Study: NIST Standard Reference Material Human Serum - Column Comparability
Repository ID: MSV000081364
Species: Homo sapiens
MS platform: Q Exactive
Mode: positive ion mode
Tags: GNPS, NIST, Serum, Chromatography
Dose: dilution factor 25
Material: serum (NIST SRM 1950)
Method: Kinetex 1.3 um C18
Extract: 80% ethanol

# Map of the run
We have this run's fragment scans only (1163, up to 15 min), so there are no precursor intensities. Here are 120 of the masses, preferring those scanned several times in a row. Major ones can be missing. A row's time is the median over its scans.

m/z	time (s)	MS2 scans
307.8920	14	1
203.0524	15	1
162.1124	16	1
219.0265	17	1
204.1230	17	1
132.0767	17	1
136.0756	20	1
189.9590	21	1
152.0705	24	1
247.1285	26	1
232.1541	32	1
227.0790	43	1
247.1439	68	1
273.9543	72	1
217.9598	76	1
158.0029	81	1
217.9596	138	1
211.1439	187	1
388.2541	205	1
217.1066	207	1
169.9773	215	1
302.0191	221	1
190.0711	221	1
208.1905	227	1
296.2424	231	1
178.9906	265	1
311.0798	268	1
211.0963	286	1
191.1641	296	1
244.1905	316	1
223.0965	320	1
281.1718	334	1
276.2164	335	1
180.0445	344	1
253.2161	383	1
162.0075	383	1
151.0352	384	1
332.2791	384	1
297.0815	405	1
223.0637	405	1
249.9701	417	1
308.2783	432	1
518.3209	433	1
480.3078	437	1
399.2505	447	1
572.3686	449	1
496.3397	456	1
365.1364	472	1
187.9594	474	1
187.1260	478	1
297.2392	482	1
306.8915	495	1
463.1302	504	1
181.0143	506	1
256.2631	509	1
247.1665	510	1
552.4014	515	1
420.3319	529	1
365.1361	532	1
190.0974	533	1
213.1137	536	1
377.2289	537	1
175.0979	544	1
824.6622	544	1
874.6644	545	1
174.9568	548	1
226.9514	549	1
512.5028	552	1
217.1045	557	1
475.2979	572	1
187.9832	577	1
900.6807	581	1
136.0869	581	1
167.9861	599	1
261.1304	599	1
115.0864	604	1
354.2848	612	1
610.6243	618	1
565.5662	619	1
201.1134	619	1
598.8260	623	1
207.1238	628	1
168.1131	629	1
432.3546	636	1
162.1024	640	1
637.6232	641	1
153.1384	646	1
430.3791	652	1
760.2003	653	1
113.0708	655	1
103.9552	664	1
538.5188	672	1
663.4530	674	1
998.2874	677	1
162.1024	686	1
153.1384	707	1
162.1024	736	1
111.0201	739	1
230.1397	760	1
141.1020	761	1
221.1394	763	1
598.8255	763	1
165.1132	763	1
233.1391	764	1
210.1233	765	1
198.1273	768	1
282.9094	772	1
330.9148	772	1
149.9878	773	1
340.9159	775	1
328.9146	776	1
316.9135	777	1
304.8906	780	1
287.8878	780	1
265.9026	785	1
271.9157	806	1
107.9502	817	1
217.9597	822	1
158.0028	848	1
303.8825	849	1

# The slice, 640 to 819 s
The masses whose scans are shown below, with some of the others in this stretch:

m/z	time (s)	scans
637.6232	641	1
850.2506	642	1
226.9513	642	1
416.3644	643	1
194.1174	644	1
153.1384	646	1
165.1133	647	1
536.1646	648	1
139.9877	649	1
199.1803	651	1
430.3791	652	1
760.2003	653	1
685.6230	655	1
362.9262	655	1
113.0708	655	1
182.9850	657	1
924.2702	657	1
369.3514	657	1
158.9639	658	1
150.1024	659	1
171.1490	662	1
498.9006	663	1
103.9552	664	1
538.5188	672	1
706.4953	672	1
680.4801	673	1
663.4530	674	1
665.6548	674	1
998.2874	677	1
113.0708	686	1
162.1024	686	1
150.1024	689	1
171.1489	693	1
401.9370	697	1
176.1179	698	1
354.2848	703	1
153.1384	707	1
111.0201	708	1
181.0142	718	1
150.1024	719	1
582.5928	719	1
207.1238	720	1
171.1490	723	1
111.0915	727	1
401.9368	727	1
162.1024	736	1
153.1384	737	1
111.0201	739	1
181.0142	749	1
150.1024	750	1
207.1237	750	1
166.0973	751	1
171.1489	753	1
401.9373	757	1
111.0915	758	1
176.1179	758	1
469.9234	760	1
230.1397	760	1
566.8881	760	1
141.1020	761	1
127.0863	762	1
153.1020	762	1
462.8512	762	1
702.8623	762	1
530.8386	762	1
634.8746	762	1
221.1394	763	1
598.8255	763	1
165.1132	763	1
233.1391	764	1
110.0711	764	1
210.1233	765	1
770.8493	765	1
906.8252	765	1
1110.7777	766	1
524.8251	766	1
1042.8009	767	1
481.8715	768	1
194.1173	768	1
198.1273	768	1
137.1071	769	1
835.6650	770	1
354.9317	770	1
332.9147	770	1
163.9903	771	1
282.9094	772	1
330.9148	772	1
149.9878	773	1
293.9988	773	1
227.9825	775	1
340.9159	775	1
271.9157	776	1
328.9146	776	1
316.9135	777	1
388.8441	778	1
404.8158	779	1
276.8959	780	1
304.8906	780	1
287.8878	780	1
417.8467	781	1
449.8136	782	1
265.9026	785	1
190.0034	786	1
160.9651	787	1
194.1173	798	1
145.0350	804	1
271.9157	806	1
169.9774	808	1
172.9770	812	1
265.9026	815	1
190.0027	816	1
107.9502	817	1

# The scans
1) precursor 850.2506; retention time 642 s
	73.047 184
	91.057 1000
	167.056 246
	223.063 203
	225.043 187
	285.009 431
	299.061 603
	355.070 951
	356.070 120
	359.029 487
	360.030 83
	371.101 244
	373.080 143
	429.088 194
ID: Likely siloxane background ion. Estimated probability 0.95.

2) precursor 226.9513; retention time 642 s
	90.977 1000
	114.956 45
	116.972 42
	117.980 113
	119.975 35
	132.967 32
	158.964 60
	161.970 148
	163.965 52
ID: Likely salt cluster ion. Estimated probability 0.80.

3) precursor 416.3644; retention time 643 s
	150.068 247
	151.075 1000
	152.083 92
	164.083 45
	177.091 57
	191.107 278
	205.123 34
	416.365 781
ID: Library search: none. Candidate ion formulas, none certain: C24H51NO2P+ 0.14.

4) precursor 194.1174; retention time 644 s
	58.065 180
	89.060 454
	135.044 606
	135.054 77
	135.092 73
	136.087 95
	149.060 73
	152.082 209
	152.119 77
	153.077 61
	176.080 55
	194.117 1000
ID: Ion formula C11H16NO2+; adduct and structure open. Estimated probability 1.00.
Ranked candidates for C11H16NO2 [M]+: (4-carboxyphenyl)methyl-trimethylazanium, C[N+](C)(C)Cc1ccc(C(=O)O)cc1: 0.33; other: 0.67
Annotated peaks: m/z 58.065 C3H8N+; m/z 135.044 C8H7O2+ loss of C3H9N; m/z 149.060 C9H9O2+ loss of C2H7N; m/z 194.117 C11H16NO2+ (precursor)

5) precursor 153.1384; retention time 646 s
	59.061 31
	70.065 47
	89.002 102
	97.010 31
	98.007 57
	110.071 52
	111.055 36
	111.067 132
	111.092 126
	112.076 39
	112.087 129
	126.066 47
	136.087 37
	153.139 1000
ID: Ion formula probably C9H17N2+. This ion alone may not settle the call.

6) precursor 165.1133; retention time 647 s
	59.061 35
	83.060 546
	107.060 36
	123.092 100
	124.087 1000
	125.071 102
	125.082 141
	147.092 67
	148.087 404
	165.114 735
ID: Ion formula C8H13N4+; adduct and structure open. Estimated probability 1.00.
Annotated peaks: m/z 83.060 C4H7N2+ loss of C4H6N2; m/z 123.092 C7H11N2+ loss of CH2N2; m/z 124.087 C6H10N3+ loss of C2H3N; m/z 125.082 C5H9N4+ loss of C3H4; m/z 148.087 C8H10N3+ loss of NH3; m/z 165.114 C8H13N4+ (precursor)

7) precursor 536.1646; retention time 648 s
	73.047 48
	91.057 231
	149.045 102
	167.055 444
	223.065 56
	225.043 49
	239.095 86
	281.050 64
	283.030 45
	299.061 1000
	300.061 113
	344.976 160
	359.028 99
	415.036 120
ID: Likely siloxane background ion. Estimated probability 0.95.

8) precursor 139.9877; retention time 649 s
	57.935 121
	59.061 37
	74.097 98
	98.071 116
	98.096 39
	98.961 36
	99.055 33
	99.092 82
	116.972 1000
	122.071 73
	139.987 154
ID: Likely nickel adduct ion: NiC4H6N2+. Estimated probability 0.60.

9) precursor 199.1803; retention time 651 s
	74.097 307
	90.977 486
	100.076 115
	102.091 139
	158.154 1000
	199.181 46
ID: Ion formula probably C11H23N2O+. Estimated probability 0.89.
Annotated peaks: m/z 74.097 C4H12N+; m/z 100.076 C5H10NO+ loss of C6H13N; m/z 102.091 C5H12NO+ loss of C6H11N; m/z 158.154 C9H20NO+ loss of C2H3N; m/z 199.181 C11H23N2O+ (precursor)

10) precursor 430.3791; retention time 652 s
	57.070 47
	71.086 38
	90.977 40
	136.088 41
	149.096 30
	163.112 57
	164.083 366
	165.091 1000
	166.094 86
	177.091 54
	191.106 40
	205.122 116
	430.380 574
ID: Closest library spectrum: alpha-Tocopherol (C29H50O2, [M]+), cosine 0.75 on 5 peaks; too weak to name it. No formula scored well.

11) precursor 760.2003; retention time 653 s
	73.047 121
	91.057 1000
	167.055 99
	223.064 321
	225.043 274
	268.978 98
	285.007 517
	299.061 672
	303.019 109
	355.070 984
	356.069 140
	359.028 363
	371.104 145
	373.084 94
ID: Likely siloxane background ion. Estimated probability 0.95.

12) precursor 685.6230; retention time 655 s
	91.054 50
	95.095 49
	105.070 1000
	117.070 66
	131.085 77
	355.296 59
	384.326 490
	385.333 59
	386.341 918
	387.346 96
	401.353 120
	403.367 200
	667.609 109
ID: Likely formula C44H80N2O3 ([M+H]+, ion C44H81N2O3+). Estimated probability 0.83.
Annotated peaks: m/z 91.054 C7H7+; m/z 105.070 C8H9+; m/z 117.070 C9H9+; m/z 131.085 C10H11+; m/z 355.296 C20H39N2O3+; m/z 384.326 C26H42NO+; m/z 386.341 C26H44NO+; m/z 401.353 C26H45N2O+; m/z 403.367 C26H47N2O+

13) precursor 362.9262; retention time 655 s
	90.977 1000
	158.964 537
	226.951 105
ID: Likely salt cluster ion. Estimated probability 0.94.

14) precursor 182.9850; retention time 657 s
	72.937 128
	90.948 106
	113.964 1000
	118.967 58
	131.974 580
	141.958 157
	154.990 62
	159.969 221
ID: Likely inorganic or metal-containing ion. Estimated probability 0.80.

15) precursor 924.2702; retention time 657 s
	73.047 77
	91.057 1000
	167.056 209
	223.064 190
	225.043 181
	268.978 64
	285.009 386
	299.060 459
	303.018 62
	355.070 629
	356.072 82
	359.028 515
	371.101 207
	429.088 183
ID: Likely siloxane background ion. Estimated probability 0.95.

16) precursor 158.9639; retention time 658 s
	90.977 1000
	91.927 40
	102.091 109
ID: Likely salt cluster ion. Estimated probability 0.80.

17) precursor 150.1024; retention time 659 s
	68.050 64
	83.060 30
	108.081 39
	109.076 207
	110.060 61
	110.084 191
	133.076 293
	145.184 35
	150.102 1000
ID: Ion formula C8H12N3+; adduct and structure open. Estimated probability 1.00.
Annotated peaks: m/z 68.050 C4H6N+ loss of C4H6N2; m/z 83.060 C4H7N2+ loss of C4H5N; m/z 108.081 C7H10N+ loss of CH2N2; m/z 109.076 C6H9N2+ loss of C2H3N; m/z 133.076 C8H9N2+ loss of NH3; m/z 150.102 C8H12N3+ (precursor)

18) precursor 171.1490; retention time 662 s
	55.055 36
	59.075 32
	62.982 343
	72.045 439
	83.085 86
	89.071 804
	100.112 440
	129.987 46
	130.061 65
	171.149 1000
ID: Likely formula C9H18N2O ([M+H]+, ion C9H19N2O+). Estimated probability 0.95.
Annotated peaks: m/z 55.055 C4H7+; m/z 72.045 C3H6NO+ loss of C6H13N; m/z 83.085 C6H11+ loss of C3H8N2O; m/z 89.071 C3H9N2O+ loss of C6H10; m/z 100.112 C6H14N+ loss of C3H5NO; m/z 171.149 C9H19N2O+ (precursor)

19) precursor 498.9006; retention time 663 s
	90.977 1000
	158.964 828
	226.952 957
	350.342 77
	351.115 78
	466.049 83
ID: Likely salt cluster ion. Estimated probability 0.96.

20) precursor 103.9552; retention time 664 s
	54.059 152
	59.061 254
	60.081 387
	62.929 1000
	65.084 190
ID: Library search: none. No formula scored well.

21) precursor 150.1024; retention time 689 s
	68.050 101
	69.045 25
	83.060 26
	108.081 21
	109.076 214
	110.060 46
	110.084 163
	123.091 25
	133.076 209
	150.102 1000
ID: Ion formula C8H12N3+; adduct and structure open. Estimated probability 1.00.
Annotated peaks: m/z 68.050 C4H6N+ loss of C4H6N2; m/z 69.045 C3H5N2+ loss of C5H7N; m/z 83.060 C4H7N2+ loss of C4H5N; m/z 108.081 C7H10N+ loss of CH2N2; m/z 109.076 C6H9N2+ loss of C2H3N; m/z 123.091 C7H11N2+ loss of HCN; m/z 133.076 C8H9N2+ loss of NH3; m/z 150.102 C8H12N3+ (precursor)

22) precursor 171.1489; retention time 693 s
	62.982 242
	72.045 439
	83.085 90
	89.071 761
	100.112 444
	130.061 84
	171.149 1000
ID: Likely formula C9H18N2O ([M+H]+, ion C9H19N2O+). Estimated probability 0.95.
Annotated peaks: m/z 72.045 C3H6NO+ loss of C6H13N; m/z 83.085 C6H11+ loss of C3H8N2O; m/z 89.071 C3H9N2O+ loss of C6H10; m/z 100.112 C6H14N+ loss of C3H5NO; m/z 171.149 C9H19N2O+ (precursor)

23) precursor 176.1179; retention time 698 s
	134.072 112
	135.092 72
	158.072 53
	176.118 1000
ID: Ion formula C10H14N3+; adduct and structure open. Estimated probability 0.99.
Annotated peaks: m/z 134.072 C7H8N3+ loss of C3H6; m/z 135.092 C8H11N2+ loss of C2H3N; m/z 176.118 C10H14N3+ (precursor)

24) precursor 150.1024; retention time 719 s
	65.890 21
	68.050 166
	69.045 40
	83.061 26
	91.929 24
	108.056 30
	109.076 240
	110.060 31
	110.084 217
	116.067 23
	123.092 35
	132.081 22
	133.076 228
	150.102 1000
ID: Ion formula C8H12N3+; adduct and structure open. Estimated probability 1.00.
Annotated peaks: m/z 68.050 C4H6N+ loss of C4H6N2; m/z 69.045 C3H5N2+ loss of C5H7N; m/z 83.061 C4H7N2+ loss of C4H5N; m/z 108.056 C5H6N3+ loss of C3H6; m/z 109.076 C6H9N2+ loss of C2H3N; m/z 123.092 C7H11N2+ loss of HCN; m/z 133.076 C8H9N2+ loss of NH3; m/z 150.102 C8H12N3+ (precursor)

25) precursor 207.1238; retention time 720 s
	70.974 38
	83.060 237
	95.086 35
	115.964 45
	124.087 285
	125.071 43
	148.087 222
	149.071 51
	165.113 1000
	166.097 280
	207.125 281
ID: Ion formula C10H15N4O+; adduct and structure open. Estimated probability 0.95.
Annotated peaks: m/z 83.060 C4H7N2+; m/z 124.087 C6H10N3+ loss of C4H5NO; m/z 125.071 C6H9N2O+ loss of C4H6N2; m/z 148.087 C8H10N3+ loss of C2H5NO; m/z 149.071 C8H9N2O+ loss of C2H6N2; m/z 165.113 C8H13N4+ loss of C2H2O; m/z 166.097 C8H12N3O+ loss of C2H3N; m/z 207.125 C10H15N4O+ (precursor)

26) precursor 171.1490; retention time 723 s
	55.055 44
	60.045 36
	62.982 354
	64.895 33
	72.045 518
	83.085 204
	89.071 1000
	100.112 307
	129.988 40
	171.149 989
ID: Likely formula C9H18N2O ([M+H]+, ion C9H19N2O+). Estimated probability 0.94.
Annotated peaks: m/z 55.055 C4H7+; m/z 72.045 C3H6NO+ loss of C6H13N; m/z 83.085 C6H11+ loss of C3H8N2O; m/z 89.071 C3H9N2O+ loss of C6H10; m/z 100.112 C6H14N+ loss of C3H5NO; m/z 171.149 C9H19N2O+ (precursor)

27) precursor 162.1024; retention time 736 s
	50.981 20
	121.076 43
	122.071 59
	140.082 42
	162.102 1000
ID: Ion formula C9H12N3+; adduct and structure open. Estimated probability 0.96.
Annotated peaks: m/z 121.076 C7H9N2+ loss of C2H3N; m/z 122.071 C6H8N3+ loss of C3H4; m/z 162.102 C9H12N3+ (precursor)

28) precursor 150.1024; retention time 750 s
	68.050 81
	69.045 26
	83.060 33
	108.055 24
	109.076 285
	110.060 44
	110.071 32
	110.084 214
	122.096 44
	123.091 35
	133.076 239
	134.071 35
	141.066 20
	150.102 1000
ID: Ion formula C8H12N3+; adduct and structure open. Estimated probability 1.00.
Annotated peaks: m/z 68.050 C4H6N+ loss of C4H6N2; m/z 69.045 C3H5N2+ loss of C5H7N; m/z 83.060 C4H7N2+ loss of C4H5N; m/z 108.055 C5H6N3+ loss of C3H6; m/z 109.076 C6H9N2+ loss of C2H3N; m/z 110.071 C5H8N3+ loss of C3H4; m/z 123.091 C7H11N2+ loss of HCN; m/z 133.076 C8H9N2+ loss of NH3; m/z 134.071 C7H8N3+ loss of CH4; m/z 150.102 C8H12N3+ (precursor)

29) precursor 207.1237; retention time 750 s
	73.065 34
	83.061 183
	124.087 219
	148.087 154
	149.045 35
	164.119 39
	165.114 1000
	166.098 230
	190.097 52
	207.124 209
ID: Likely formula C10H14N4O ([M+H]+, ion C10H15N4O+). Estimated probability 0.81.
Annotated peaks: m/z 83.061 C4H7N2+; m/z 124.087 C6H10N3+ loss of C4H5NO; m/z 148.087 C8H10N3+ loss of C2H5NO; m/z 165.114 C8H13N4+ loss of C2H2O; m/z 166.098 C8H12N3O+ loss of C2H3N; m/z 190.097 C10H12N3O+ loss of NH3; m/z 207.124 C10H15N4O+ (precursor)

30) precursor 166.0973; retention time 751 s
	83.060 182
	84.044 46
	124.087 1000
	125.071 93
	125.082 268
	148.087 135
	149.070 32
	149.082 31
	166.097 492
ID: Ion formula C8H12N3O+; adduct and structure open. Estimated probability 0.99.
Annotated peaks: m/z 83.060 C4H7N2+ loss of C4H5NO; m/z 84.044 C4H6NO+ loss of C4H6N2; m/z 124.087 C6H10N3+ loss of C2H2O; m/z 125.071 C6H9N2O+ loss of C2H3N; m/z 148.087 C8H10N3+ loss of H2O; m/z 166.097 C8H12N3O+ (precursor)

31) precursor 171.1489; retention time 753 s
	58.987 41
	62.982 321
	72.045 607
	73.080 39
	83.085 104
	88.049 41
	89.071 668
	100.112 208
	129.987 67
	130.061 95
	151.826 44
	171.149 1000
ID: Likely formula C9H18N2O ([M+H]+, ion C9H19N2O+). Estimated probability 0.94.
Annotated peaks: m/z 72.045 C3H6NO+ loss of C6H13N; m/z 83.085 C6H11+ loss of C3H8N2O; m/z 89.071 C3H9N2O+ loss of C6H10; m/z 100.112 C6H14N+ loss of C3H5NO; m/z 171.149 C9H19N2O+ (precursor)

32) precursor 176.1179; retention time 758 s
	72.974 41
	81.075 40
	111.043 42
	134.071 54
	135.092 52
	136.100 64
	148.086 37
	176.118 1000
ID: Ion formula C10H14N3+; adduct and structure open. Estimated probability 0.96.
Annotated peaks: m/z 134.071 C7H8N3+ loss of C3H6; m/z 135.092 C8H11N2+ loss of C2H3N; m/z 136.100 C8H12N2+•; m/z 148.086 C8H10N3+ loss of C2H4; m/z 176.118 C10H14N3+ (precursor)

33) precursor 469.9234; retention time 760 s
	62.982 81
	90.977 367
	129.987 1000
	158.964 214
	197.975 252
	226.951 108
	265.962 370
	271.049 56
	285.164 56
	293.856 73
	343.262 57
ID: Likely inorganic or metal-containing ion. Estimated probability 0.80.

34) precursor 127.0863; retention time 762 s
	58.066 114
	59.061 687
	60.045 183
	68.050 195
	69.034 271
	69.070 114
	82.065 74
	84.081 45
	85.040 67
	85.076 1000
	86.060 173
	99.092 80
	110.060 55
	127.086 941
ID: Ion formula C6H11N2O+; adduct and structure open. Estimated probability 1.00.
Annotated peaks: m/z 58.066 C3H8N+ loss of C3H3NO; m/z 59.061 C2H7N2+ loss of C4H4O; m/z 60.045 C2H6NO+ loss of C4H5N; m/z 68.050 C4H6N+ loss of C2H5NO; m/z 69.034 C4H5O+ loss of C2H6N2; m/z 69.070 C5H9+ loss of CH2N2O; m/z 82.065 C5H8N+ loss of CH3NO; m/z 84.081 C5H10N+ loss of HNCO; m/z 85.040 C3H5N2O+ loss of C3H6; m/z 85.076 C4H9N2+ loss of C2H2O; m/z 86.060 C4H8NO+ loss of C2H3N; m/z 99.092 C5H11N2+ loss of CO; m/z 110.060 C6H8NO+ loss of NH3; m/z 127.086 C6H11N2O+ (precursor)

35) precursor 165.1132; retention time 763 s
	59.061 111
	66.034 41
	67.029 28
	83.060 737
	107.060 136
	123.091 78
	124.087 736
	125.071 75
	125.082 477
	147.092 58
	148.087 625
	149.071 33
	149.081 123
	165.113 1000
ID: Ion formula C8H13N4+; adduct and structure open. Estimated probability 1.00.
Annotated peaks: m/z 59.061 C2H7N2+; m/z 66.034 C4H4N+ loss of C4H9N3; m/z 83.060 C4H7N2+ loss of C4H6N2; m/z 107.060 C6H7N2+ loss of C2H6N2; m/z 123.091 C7H11N2+ loss of CH2N2; m/z 124.087 C6H10N3+ loss of C2H3N; m/z 125.082 C5H9N4+ loss of C3H4; m/z 148.087 C8H10N3+ loss of NH3; m/z 165.113 C8H13N4+ (precursor)

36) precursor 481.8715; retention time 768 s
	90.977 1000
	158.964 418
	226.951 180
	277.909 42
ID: Likely inorganic or metal-containing ion. Estimated probability 0.80.

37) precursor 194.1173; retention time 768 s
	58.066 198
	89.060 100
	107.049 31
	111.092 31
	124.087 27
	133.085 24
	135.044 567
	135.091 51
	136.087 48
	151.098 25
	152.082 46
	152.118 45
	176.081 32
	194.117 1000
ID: Ion formula C11H16NO2+; adduct and structure open. Estimated probability 1.00.
Ranked candidates for C11H16NO2 [M]+: (4-carboxyphenyl)methyl-trimethylazanium, C[N+](C)(C)Cc1ccc(C(=O)O)cc1: 0.23; other: 0.77
Annotated peaks: m/z 58.066 C3H8N+; m/z 107.049 C7H7O+ loss of C4H9NO; m/z 135.044 C8H7O2+ loss of C3H9N; m/z 194.117 C11H16NO2+ (precursor)

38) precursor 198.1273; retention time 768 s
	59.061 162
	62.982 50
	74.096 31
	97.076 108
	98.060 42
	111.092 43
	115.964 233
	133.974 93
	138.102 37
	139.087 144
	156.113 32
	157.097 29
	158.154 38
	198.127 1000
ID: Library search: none. No formula scored well.

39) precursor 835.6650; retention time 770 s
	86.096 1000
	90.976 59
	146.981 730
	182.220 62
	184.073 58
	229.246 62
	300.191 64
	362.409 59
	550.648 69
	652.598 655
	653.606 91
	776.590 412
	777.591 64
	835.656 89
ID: [M+Na]+ of SM 42:2;O2, C47H93N2O6P. Estimated probability 0.92.
Annotated peaks: m/z 86.096 C5H12N+; m/z 146.981 C2H5NaO4P+; m/z 652.598 C42H79NNaO2+; m/z 776.590 C44H84NNaO6P+ loss of C3H9N; m/z 835.656 C47H93N2NaO6P+ (precursor)

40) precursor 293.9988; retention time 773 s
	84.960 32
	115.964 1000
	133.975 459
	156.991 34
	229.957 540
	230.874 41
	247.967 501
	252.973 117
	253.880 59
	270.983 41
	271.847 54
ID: Likely inorganic or metal-containing ion. Estimated probability 0.80.

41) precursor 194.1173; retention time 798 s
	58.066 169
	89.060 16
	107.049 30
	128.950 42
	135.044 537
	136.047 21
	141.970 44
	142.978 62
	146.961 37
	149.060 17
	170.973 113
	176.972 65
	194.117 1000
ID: Ion formula C11H16NO2+; adduct and structure open. Estimated probability 0.99.
Ranked candidates: 4-[2-(methylamino)propyl]benzoic acid, CNC(C)Cc1ccc(C(=O)O)cc1 as [M+H]+: 0.06; 3,4-Methylenedioxy-N-methylamphetamine (MDMA), CNC(C)Cc1ccc2c(c1)OCO2 as [M+H]+: 0.06; (4-carboxyphenyl)methyl-trimethylazanium, C[N+](C)(C)Cc1ccc(C(=O)O)cc1 as [M]+: 0.05; other: 0.83
Annotated peaks: m/z 58.066 C3H8N+; m/z 107.049 C7H7O+ loss of C4H9NO; m/z 135.044 C8H7O2+ loss of C3H9N; m/z 194.117 C11H16NO2+ (precursor)

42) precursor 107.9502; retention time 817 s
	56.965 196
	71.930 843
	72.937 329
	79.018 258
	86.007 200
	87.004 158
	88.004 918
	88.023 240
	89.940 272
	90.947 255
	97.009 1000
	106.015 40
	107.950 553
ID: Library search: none. No formula scored well. Mass differences fit H2O to 89.940, 2 H2O to 71.930.

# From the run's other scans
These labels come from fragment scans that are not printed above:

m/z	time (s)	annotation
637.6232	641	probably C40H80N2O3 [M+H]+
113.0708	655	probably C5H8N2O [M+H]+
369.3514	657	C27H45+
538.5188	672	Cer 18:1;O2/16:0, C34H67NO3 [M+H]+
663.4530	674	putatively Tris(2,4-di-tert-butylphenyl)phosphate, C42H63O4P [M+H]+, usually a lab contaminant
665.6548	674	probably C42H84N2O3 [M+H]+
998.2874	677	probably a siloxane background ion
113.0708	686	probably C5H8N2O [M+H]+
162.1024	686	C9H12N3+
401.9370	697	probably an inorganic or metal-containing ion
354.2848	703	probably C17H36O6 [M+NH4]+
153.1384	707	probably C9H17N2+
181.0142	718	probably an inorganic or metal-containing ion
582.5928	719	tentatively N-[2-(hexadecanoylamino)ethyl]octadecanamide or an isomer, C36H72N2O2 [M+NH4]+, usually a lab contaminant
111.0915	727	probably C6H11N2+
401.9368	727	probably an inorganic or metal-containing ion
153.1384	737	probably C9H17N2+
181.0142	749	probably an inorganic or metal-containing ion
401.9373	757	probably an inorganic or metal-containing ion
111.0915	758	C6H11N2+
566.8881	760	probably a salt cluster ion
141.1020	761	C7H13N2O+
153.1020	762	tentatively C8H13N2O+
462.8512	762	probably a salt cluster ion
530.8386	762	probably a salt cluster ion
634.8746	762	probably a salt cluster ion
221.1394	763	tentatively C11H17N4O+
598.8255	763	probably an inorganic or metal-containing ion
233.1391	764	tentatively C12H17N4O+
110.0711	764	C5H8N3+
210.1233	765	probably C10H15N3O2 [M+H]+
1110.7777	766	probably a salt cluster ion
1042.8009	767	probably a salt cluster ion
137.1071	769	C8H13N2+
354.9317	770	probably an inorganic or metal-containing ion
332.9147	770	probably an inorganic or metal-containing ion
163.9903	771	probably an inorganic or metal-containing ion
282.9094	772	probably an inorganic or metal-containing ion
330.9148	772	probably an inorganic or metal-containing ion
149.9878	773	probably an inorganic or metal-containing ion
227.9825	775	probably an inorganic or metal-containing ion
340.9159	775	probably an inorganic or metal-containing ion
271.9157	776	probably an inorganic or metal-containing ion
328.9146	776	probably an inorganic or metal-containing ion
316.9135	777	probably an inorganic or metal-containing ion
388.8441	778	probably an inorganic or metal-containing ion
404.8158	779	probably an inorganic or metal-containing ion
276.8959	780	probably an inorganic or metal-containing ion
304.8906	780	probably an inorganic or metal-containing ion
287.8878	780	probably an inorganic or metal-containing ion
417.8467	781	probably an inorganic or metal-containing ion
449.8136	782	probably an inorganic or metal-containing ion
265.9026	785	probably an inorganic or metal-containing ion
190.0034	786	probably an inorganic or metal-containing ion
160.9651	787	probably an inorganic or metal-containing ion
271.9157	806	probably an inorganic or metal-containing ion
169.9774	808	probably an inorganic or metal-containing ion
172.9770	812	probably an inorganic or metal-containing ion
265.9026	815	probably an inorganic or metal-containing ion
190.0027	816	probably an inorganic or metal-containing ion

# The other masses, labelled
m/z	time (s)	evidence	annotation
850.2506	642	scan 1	probably a siloxane background ion
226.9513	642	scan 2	probably a salt cluster ion
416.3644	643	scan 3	unknown
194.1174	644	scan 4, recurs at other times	C11H16NO2+ (perhaps background, or a peak's tail)
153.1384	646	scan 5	tentatively C9H17N2+
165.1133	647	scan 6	C8H13N4+
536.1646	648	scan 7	probably a siloxane background ion
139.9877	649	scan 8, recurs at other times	probably a nickel adduct ion (perhaps background, or a peak's tail)
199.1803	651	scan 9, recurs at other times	tentatively C11H23N2O+ (perhaps background, or a peak's tail)
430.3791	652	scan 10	unknown
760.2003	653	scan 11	probably a siloxane background ion
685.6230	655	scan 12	probably C44H80N2O3 [M+H]+
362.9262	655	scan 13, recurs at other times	probably a salt cluster ion (perhaps background, or a peak's tail)
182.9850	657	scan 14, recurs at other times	probably an inorganic or metal-containing ion (perhaps background, or a peak's tail)
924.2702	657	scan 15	probably a siloxane background ion
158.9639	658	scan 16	probably a salt cluster ion
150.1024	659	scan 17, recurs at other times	C8H12N3+ (perhaps background, or a peak's tail)
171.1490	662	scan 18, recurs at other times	probably C9H18N2O [M+H]+ (perhaps background, or a peak's tail)
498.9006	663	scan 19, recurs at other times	probably a salt cluster ion (perhaps background, or a peak's tail)
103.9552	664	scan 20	unknown
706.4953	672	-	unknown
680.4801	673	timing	probably [M+NH4]+ of the molecule that gives 663.4530 (putatively Tris(2,4-di-tert-butylphenyl)phosphate), usually a lab contaminant
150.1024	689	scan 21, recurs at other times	C8H12N3+ (perhaps background, or a peak's tail)
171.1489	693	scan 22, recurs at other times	probably C9H18N2O [M+H]+ (perhaps background, or a peak's tail)
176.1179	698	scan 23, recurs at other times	C10H14N3+ (perhaps background, or a peak's tail)
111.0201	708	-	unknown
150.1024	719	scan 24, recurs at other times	C8H12N3+ (perhaps background, or a peak's tail)
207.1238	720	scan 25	C10H15N4O+
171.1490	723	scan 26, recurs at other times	probably C9H18N2O [M+H]+ (perhaps background, or a peak's tail)
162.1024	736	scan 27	C9H12N3+
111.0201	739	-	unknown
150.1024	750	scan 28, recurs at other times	C8H12N3+ (perhaps background, or a peak's tail)
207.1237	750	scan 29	probably C10H14N4O [M+H]+
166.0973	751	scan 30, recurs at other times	C8H12N3O+ (perhaps background, or a peak's tail)
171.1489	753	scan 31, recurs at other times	probably C9H18N2O [M+H]+ (perhaps background, or a peak's tail)
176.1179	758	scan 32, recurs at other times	C10H14N3+ (perhaps background, or a peak's tail)
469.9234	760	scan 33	probably an inorganic or metal-containing ion
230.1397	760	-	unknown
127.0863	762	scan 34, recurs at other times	C6H11N2O+ (perhaps background, or a peak's tail)
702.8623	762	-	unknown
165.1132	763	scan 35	C8H13N4+
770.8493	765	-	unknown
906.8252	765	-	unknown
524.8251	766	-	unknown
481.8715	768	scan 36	probably an inorganic or metal-containing ion
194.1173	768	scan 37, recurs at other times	C11H16NO2+ (perhaps background, or a peak's tail)
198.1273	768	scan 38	unknown
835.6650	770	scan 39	SM 42:2;O2, C47H93N2O6P [M+Na]+
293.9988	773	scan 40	probably an inorganic or metal-containing ion
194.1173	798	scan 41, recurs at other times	C11H16NO2+ (perhaps background, or a peak's tail)
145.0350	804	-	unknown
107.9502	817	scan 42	unknown

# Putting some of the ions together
- At 674 s, 2 masses probably come from one molecule, putatively Tris(2,4-di-tert-butylphenyl)phosphate (C42H63O4P), usually a lab contaminant: 663.4530 [M+H]+ and 680.4801 [M+NH4]+.